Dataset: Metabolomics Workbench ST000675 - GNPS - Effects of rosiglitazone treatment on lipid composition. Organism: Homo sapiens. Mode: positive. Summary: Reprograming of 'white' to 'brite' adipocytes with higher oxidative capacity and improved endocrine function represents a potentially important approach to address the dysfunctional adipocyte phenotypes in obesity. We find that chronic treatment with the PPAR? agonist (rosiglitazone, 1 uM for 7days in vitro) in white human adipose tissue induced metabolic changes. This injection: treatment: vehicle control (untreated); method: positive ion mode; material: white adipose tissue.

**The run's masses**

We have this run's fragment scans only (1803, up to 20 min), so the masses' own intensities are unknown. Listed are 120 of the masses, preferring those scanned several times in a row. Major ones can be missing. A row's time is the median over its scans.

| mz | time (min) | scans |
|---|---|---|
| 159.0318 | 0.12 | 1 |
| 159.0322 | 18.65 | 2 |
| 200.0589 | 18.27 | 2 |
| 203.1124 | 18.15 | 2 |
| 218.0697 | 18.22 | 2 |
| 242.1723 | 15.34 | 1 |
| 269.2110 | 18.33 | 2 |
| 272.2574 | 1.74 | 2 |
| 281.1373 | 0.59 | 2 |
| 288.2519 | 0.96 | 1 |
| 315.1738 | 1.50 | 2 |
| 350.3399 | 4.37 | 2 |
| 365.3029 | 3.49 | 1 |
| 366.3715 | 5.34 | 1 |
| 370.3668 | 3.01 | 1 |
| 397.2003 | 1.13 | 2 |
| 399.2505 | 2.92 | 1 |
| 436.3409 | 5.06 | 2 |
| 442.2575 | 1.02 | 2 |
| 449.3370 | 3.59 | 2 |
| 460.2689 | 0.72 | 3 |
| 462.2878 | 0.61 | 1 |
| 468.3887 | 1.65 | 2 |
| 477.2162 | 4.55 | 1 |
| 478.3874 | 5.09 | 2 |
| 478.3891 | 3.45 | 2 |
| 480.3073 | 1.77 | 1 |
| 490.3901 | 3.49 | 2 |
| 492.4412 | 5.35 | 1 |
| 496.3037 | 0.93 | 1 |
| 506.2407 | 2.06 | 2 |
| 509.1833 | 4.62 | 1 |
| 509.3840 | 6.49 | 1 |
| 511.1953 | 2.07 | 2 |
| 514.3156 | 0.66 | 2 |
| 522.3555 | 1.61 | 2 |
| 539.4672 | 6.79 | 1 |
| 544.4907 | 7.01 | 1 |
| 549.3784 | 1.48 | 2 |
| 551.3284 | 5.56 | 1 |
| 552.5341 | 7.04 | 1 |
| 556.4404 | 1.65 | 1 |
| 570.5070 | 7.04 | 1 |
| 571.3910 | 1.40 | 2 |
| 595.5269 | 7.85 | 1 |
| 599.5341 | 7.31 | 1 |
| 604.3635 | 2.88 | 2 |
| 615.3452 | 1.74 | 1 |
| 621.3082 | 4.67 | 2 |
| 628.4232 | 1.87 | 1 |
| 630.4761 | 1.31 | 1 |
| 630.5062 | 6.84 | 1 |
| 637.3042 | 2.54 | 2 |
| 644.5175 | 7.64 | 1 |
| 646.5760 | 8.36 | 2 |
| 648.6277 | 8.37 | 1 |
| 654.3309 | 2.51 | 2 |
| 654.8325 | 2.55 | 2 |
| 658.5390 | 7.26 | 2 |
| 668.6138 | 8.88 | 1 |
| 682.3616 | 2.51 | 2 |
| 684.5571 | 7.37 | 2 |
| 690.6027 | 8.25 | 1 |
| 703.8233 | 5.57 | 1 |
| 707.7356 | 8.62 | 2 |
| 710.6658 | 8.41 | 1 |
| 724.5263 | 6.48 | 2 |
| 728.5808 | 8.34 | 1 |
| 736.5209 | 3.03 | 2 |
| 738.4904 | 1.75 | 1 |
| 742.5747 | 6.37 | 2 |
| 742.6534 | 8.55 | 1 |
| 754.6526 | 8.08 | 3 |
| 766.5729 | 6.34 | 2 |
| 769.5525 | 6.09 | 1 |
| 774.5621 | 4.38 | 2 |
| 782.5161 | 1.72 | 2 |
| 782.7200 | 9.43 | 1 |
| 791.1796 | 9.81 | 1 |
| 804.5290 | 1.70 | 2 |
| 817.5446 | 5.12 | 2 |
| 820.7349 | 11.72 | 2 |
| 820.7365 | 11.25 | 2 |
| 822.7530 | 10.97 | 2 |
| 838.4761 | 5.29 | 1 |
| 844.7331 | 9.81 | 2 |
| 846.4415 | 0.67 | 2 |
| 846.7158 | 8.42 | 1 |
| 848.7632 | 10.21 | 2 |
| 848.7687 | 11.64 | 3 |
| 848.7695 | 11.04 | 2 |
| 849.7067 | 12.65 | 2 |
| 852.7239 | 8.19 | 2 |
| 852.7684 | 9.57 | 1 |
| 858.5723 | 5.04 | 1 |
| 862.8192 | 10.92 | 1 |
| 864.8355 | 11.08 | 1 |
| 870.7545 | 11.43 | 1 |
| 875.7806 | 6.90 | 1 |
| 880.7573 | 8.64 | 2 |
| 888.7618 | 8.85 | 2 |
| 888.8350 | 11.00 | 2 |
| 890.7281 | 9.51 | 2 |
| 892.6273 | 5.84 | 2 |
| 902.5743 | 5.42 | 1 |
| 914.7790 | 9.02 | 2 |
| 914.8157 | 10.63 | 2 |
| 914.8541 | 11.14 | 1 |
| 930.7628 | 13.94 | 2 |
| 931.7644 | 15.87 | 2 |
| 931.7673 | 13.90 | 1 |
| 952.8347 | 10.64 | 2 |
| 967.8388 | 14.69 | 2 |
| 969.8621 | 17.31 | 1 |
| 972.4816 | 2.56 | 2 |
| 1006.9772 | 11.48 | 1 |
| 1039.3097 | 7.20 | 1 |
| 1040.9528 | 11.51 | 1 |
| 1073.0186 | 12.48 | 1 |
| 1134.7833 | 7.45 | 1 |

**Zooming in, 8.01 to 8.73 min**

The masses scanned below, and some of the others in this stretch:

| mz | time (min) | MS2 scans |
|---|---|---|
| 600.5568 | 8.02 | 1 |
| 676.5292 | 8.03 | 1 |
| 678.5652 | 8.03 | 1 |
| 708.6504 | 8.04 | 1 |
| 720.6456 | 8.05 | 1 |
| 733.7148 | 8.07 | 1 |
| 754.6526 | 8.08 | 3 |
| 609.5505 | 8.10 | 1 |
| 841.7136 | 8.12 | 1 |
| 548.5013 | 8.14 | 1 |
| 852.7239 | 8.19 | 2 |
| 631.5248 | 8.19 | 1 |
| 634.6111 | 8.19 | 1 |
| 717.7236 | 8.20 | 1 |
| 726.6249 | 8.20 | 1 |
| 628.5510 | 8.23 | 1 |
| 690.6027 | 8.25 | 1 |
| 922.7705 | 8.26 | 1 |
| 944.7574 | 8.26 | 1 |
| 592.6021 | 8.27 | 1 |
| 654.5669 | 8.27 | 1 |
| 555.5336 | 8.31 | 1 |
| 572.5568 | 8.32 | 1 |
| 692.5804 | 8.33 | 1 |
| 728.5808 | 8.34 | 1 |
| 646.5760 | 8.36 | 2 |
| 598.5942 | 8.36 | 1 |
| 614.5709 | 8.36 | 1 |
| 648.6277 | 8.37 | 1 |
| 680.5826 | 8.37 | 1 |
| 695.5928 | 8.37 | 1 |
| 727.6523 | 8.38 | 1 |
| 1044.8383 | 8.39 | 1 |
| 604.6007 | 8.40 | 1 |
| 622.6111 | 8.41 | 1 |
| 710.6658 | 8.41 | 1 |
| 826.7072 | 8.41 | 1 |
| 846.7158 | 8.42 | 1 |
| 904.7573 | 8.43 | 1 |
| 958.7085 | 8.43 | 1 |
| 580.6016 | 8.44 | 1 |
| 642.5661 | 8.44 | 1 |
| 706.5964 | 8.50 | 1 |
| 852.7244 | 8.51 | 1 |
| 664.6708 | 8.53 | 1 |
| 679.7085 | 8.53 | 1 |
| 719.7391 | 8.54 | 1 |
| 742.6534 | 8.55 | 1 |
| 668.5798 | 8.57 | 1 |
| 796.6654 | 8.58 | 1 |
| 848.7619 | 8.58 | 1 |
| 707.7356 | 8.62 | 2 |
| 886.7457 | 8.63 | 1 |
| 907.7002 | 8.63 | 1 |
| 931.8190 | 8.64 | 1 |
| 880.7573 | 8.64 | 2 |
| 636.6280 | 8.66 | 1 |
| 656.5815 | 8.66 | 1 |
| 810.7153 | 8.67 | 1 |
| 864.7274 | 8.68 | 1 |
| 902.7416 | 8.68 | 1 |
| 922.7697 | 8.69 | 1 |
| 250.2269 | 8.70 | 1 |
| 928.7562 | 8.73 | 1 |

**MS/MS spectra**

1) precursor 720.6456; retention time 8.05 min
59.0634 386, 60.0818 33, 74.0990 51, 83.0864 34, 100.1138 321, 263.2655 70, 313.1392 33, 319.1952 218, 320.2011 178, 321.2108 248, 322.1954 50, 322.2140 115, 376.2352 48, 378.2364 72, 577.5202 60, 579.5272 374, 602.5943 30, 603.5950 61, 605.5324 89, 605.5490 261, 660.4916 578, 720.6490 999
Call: Low-mass fragments fit 83.0864 C6H11+, 60.0818 C3H10N+. No formula scored well. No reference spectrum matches.

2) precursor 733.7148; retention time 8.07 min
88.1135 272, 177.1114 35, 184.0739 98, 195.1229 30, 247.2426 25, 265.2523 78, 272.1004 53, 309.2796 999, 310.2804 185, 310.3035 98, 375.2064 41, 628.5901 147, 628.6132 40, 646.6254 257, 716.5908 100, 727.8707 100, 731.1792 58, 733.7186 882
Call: Candidate ion formulas, none certain: C47H93N2O3+ 0.09. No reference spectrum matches.

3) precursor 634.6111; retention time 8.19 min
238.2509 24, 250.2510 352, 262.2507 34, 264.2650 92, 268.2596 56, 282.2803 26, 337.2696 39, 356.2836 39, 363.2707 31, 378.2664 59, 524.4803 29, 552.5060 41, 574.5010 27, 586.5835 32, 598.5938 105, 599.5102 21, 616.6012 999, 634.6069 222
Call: Mass differences fit H2O to 616.6012, 2 H2O to 598.5938. No formula scored well. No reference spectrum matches.

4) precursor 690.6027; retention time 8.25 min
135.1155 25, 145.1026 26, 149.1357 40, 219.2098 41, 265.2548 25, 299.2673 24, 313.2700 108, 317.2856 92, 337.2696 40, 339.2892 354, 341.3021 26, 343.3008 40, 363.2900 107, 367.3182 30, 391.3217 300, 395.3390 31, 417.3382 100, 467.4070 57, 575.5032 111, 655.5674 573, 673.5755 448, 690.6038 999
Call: [M+NH4]+ of DG 18:1_22:3, C43H76O5 (rule-based lipid annotation). Chain lengths come from the fragments; sn-positions and double-bond positions are open.
Peak formulas, by exact mass: 690.6038 precursor; 673.5755 C43H77O5+ loss of NH3; 655.5674 C43H75O4+ loss of H2O + NH3; 575.5032 C37H67O4+; 417.3382 C27H45O3+; 391.3217 C25H43O3+; 363.2900 C23H39O3+; 343.3008 C24H39O+; 339.2892 C21H39O3+; 317.2856 C22H37O+; 219.2098 C16H27+

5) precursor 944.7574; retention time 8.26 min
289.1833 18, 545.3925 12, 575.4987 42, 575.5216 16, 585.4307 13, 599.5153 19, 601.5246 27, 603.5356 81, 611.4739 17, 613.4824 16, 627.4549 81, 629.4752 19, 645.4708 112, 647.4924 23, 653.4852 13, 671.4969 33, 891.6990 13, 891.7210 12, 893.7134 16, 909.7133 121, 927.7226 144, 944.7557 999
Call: Ion formula probably C57H102NO9+.

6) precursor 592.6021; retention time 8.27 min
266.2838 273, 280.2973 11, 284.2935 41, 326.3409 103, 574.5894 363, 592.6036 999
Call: Composition C39H78NO2+; not identified further. Class: Sphingolipids.
Peak formulas, by exact mass: 592.6036 precursor; 574.5894 C39H76NO+ loss of H2O; 326.3409 C21H44NO+; 284.2935 C18H38NO+; 266.2838 C18H36N+

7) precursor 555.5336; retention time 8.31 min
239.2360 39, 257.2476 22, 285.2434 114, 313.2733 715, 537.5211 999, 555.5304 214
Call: Composition C35H71O4+; not identified further.

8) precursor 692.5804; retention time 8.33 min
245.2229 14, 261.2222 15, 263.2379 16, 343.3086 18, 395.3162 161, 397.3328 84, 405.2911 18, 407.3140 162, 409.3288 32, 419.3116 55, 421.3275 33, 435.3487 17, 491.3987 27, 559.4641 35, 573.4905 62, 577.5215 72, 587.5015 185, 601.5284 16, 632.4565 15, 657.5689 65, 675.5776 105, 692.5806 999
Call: Composition C42H78NO6+; not identified further. Class: Glycerolipids.
Peak formulas, by exact mass: 692.5806 precursor; 675.5776 C42H77NO5+•; 657.5689 C42H75NO4+•; 587.5015 C38H67O4+; 577.5215 C37H69O4+; 573.4905 C37H65O4+; 491.3987 C30H53NO4+•; 435.3487 C27H47O4+; 407.3140 C25H43O4+; 397.3328 C24H45O4+; 395.3162 C24H43O4+; 263.2379 C18H31O+; 261.2222 C18H29O+

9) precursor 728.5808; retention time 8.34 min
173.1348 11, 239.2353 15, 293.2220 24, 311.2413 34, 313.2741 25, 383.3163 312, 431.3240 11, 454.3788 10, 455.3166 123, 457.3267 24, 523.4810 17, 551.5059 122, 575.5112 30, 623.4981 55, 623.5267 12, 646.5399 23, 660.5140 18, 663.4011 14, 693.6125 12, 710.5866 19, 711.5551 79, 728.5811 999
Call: Likely formula C45H74O6 ([M+NH4]+, ion C45H78NO6+). Class: Glycerolipids.
Peak formulas, by exact mass: 728.5811 precursor; 711.5551 C45H75O6+ loss of NH3; 646.5399 C40H72NO5+ loss of C5H6O; 551.5059 C35H67O4+; 455.3166 C29H43O4+; 383.3163 C23H43O4+; 313.2741 C19H37O3+

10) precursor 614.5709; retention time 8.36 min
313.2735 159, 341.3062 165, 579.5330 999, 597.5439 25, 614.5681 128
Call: Ion formula probably C37H76NO5+.
Peak formulas, by exact mass: 614.5681 precursor; 579.5330 C37H71O4+ loss of H2O + NH3; 341.3062 C21H41O3+; 313.2735 C19H37O3+

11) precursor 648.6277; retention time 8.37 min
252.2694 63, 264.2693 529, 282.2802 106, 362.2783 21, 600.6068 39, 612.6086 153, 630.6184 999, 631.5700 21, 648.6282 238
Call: Fragments are those of a ceramide. Mass fits Cer 18:1;O2/24:1, C42H81NO3, as [M+H]+.
Peak formulas, by exact mass: 648.6282 precursor; 630.6184 C42H80NO2+ loss of H2O; 612.6086 C42H78NO+ loss of 2 H2O; 282.2802 C18H36NO+; 264.2693 C18H34N+; 252.2694 C17H34N+

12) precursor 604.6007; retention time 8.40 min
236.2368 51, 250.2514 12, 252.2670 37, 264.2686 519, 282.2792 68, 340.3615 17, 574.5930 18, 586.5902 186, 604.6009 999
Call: Composition C40H78NO2+; not identified further. Class: Sphingolipids.
Peak formulas, by exact mass: 604.6009 precursor; 586.5902 C40H76NO+ loss of H2O; 282.2792 C18H36NO+; 264.2686 C18H34N+; 236.2368 C16H30N+

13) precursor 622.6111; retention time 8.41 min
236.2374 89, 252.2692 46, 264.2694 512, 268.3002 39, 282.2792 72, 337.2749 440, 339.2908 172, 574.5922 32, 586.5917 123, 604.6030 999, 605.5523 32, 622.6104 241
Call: Cer 18:1;O2/22:0, C40H79NO3, [M+H]+; ceramide by its class-specific fragments.
Peak formulas, by exact mass: 622.6104 precursor; 604.6030 C40H78NO2+ loss of H2O; 586.5917 C40H76NO+ loss of 2 H2O; 339.2908 C21H39O3+; 337.2749 C21H37O3+; 282.2792 C18H36NO+; 264.2694 C18H34N+; 252.2692 C17H34N+; 236.2374 C16H30N+

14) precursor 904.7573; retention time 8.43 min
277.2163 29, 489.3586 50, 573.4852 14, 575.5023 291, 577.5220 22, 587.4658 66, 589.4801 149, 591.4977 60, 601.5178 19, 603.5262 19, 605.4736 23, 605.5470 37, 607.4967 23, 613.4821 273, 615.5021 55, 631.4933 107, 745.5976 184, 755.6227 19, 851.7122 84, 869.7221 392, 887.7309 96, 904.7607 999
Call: Likely formula C55H98O8 ([M+NH4]+, ion C55H102NO8+). Class: Glycerolipids.
Peak formulas, by exact mass: 904.7607 precursor; 887.7309 C55H99O8+ loss of NH3; 869.7221 C55H97O7+ loss of H2O + NH3; 851.7122 C55H95O6+ loss of 2 H2O + NH3; 745.5976 C46H81O7+; 631.4933 C39H67O6+; 615.5021 C39H67O5+; 607.4967 C37H67O6+; 601.5178 C39H69O4+; 591.4977 C37H67O5+; 589.4801 C37H65O5+; 587.4658 C37H63O5+; 577.5220 C37H69O4+; 575.5023 C37H67O4+; 489.3586 C30H49O5+; 277.2163 C18H29O2+

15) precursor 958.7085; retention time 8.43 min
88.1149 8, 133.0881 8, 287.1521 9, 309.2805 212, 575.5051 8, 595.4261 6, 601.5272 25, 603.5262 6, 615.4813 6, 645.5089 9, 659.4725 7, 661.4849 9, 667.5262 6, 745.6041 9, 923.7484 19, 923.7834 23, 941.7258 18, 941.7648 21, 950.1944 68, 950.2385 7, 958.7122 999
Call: Ion formula probably C55H101KNO9+. Another ion of the same compound would help confirm this.
Peak formulas, by exact mass: 958.7122 precursor; 661.4849 C38H70KO6+; 645.5089 C40H69O6+; 309.2805 C20H37O2+

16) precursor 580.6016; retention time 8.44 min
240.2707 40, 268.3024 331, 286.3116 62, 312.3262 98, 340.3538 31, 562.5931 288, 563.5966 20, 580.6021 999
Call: Likely formula C38H77NO2 ([M+H]+, ion C38H78NO2+). A better scan would help confirm this.
Peak formulas, by exact mass: 580.6021 precursor; 562.5931 C38H76NO+ loss of H2O; 312.3262 C20H42NO+; 286.3116 C18H40NO+
Ranked candidates for C38H77NO2 [M+H]+: N-(1-hydroxyoctadecan-2-yl)icosanamide, CCCCCCCCCCCCCCCCCCCC(=O)NC(CO)CCCCCCCCCCCCCCCC (0.41); N-[(2S,3R)-3-hydroxyoctadecan-2-yl]icosanamide, CCCCCCCCCCCCCCCCCCCC(=O)NC(C)C(O)CCCCCCCCCCCCCCC (0.08); something else (0.51)

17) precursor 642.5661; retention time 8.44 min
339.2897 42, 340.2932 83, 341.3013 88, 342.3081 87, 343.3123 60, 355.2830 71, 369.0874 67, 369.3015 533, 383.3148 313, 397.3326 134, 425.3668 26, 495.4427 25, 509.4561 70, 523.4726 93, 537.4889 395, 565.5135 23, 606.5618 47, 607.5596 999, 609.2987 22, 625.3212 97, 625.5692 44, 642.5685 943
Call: Level 3: TG 35:0 | C38H72O6 | [M+NH4]+.
Peak formulas, by exact mass: 642.5685 precursor; 537.4889 C34H65O4+; 523.4726 C33H63O4+; 509.4561 C32H61O4+; 397.3326 C24H45O4+; 383.3148 C23H43O4+; 369.3015 C22H41O4+; 355.2830 C21H39O4+; 339.2897 C21H39O3+

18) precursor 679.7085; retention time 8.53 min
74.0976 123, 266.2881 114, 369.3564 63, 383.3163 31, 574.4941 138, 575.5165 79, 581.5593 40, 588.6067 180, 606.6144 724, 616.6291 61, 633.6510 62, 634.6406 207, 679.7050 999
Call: Likely inorganic or metal-containing ion.

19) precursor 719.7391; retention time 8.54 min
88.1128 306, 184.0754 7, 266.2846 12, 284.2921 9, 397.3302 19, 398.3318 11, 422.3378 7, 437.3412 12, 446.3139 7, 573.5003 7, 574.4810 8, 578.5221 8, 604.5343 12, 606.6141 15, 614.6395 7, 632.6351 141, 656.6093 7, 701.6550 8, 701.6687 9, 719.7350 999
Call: Low-mass fragments fit 88.1128 C5H14N+. Candidate ion formulas, none certain: C47H95N2O2+ 0.31. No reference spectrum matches.

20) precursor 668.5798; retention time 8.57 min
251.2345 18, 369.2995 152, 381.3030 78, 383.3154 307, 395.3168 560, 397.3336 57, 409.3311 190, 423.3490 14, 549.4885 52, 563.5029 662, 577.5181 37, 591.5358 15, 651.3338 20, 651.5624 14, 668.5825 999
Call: Ion formula probably C40H78NO6+.
Peak formulas, by exact mass: 668.5825 precursor; 577.5181 C37H69O4+ loss of C3H9NO2; 563.5029 C36H67O4+; 549.4885 C35H65O4+; 409.3311 C25H45O4+; 397.3336 C24H45O4+; 395.3168 C24H43O4+; 383.3154 C23H43O4+; 369.2995 C22H41O4+

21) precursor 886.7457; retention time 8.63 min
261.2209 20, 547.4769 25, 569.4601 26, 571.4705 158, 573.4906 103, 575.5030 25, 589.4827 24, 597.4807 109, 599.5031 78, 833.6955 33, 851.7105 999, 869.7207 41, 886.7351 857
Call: Ion formula probably C55H100NO7+.
Peak formulas, by exact mass: 869.7207 C55H97O7+ loss of NH3; 851.7105 C55H95O6+ loss of H2O + NH3; 599.5031 C39H67O4+; 573.4906 C37H65O4+; 571.4705 C37H63O4+

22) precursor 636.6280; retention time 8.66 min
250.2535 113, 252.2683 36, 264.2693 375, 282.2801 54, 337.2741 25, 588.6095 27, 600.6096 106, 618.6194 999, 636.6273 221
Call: Lipid: Cer 41:1;O2 (C41H81NO3, [M+H]+).
Peak formulas, by exact mass: 636.6273 precursor; 618.6194 C41H80NO2+ loss of H2O; 600.6096 C41H78NO+ loss of 2 H2O; 282.2801 C18H36NO+; 264.2693 C18H34N+; 250.2535 C17H32N+

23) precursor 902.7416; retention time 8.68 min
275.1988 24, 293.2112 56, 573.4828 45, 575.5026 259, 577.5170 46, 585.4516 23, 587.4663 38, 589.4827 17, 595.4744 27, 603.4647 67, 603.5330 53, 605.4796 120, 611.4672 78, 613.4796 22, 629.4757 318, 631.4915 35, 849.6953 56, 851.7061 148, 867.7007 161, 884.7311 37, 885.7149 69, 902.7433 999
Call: Composition C55H100NO8+; not identified further. Class: Glycerolipids.
Peak formulas, by exact mass: 902.7433 precursor; 885.7149 C55H97O8+ loss of NH3; 884.7311 C55H98NO7+ loss of H2O; 849.6953 C55H93O6+ loss of 2 H2O + NH3; 631.4915 C39H67O6+; 629.4757 C39H65O6+; 605.4796 C37H65O6+; 603.5330 C39H71O4+; 603.4647 C37H63O6+; 589.4827 C37H65O5+; 587.4663 C37H63O5+; 585.4516 C37H61O5+; 577.5170 C37H69O4+; 575.5026 C37H67O4+; 293.2112 C18H29O3+

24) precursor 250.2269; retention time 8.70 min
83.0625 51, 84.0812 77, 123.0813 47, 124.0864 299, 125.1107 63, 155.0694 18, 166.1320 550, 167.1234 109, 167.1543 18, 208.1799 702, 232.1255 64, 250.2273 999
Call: Mass differences fit C3H6 to 208.1799. Low-mass fragments fit 124.0864 C6H10N3+, 84.0812 C5H10N+. No formula scored well. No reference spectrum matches.

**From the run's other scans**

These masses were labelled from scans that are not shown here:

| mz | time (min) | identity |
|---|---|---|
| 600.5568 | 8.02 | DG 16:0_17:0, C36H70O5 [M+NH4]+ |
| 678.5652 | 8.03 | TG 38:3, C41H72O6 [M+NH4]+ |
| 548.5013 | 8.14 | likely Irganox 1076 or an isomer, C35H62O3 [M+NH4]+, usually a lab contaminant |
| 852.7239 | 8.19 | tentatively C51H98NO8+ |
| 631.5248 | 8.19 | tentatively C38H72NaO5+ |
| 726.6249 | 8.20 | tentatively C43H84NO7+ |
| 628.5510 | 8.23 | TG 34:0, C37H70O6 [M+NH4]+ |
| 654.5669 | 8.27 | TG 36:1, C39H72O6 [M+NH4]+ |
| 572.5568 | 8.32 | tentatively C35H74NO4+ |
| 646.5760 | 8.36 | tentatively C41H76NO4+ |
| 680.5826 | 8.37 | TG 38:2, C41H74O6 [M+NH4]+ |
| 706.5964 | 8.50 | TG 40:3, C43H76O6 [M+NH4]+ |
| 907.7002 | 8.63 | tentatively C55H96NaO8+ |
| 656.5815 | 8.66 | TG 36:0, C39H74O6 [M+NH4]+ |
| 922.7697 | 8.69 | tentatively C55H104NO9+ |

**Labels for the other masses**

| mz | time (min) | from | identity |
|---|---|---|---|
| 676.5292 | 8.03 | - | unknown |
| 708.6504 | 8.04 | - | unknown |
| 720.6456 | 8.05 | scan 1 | unknown |
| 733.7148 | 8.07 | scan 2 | unknown |
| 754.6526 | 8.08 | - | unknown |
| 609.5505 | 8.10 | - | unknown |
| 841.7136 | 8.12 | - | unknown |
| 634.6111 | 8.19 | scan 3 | unknown |
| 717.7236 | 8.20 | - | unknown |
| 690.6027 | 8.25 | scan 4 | DG 18:1_22:3, C43H76O5 [M+NH4]+ |
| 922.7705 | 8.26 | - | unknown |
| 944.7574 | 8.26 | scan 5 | tentatively C57H102NO9+ |
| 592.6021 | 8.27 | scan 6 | C39H78NO2+ |
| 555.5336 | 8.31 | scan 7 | probably C35H71O4+ |
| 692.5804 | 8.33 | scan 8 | C42H78NO6+ |
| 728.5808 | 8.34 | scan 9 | probably C45H74O6 [M+NH4]+ |
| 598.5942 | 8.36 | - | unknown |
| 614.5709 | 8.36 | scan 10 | tentatively C37H76NO5+ |
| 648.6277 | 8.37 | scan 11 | Cer 18:1;O2/24:1, C42H81NO3 [M+H]+ |
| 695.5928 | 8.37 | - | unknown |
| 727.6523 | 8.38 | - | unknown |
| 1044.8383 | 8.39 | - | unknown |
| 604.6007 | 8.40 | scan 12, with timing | probably [M+H-H2O]+ of the molecule that gives 622.6111 (Cer 18:1;O2/22:0) |
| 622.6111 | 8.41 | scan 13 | Cer 18:1;O2/22:0, C40H79NO3 [M+H]+ |
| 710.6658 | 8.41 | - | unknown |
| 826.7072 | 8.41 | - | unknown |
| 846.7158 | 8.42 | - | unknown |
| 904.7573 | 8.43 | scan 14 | probably C55H98O8 [M+NH4]+ |
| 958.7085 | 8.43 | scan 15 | tentatively C55H101KNO9+ |
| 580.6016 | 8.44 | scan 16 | probably C38H77NO2 [M+H]+ |
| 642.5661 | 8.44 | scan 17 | TG 35:0, C38H72O6 [M+NH4]+ |
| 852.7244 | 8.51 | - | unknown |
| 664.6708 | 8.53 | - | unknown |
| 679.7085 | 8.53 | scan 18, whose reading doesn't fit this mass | unknown |
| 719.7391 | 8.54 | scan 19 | unknown |
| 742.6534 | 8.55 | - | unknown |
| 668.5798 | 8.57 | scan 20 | tentatively C40H78NO6+ |
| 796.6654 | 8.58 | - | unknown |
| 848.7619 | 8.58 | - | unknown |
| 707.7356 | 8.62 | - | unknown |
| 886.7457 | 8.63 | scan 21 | tentatively C55H100NO7+ |
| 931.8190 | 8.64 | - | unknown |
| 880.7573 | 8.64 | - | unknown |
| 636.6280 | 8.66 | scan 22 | Cer 41:1;O2, C41H81NO3 [M+H]+ |
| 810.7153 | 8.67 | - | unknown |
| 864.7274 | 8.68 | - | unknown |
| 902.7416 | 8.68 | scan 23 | C55H100NO8+ |
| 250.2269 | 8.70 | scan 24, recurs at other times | unknown (perhaps background, or a peak's tail) |
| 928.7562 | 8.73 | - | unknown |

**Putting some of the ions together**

- At 8.41 min, 2 masses probably come from one molecule, Cer 18:1;O2/22:0 (C40H79NO3): 622.6111 [M+H]+ and 604.6007 [M+H-H2O]+.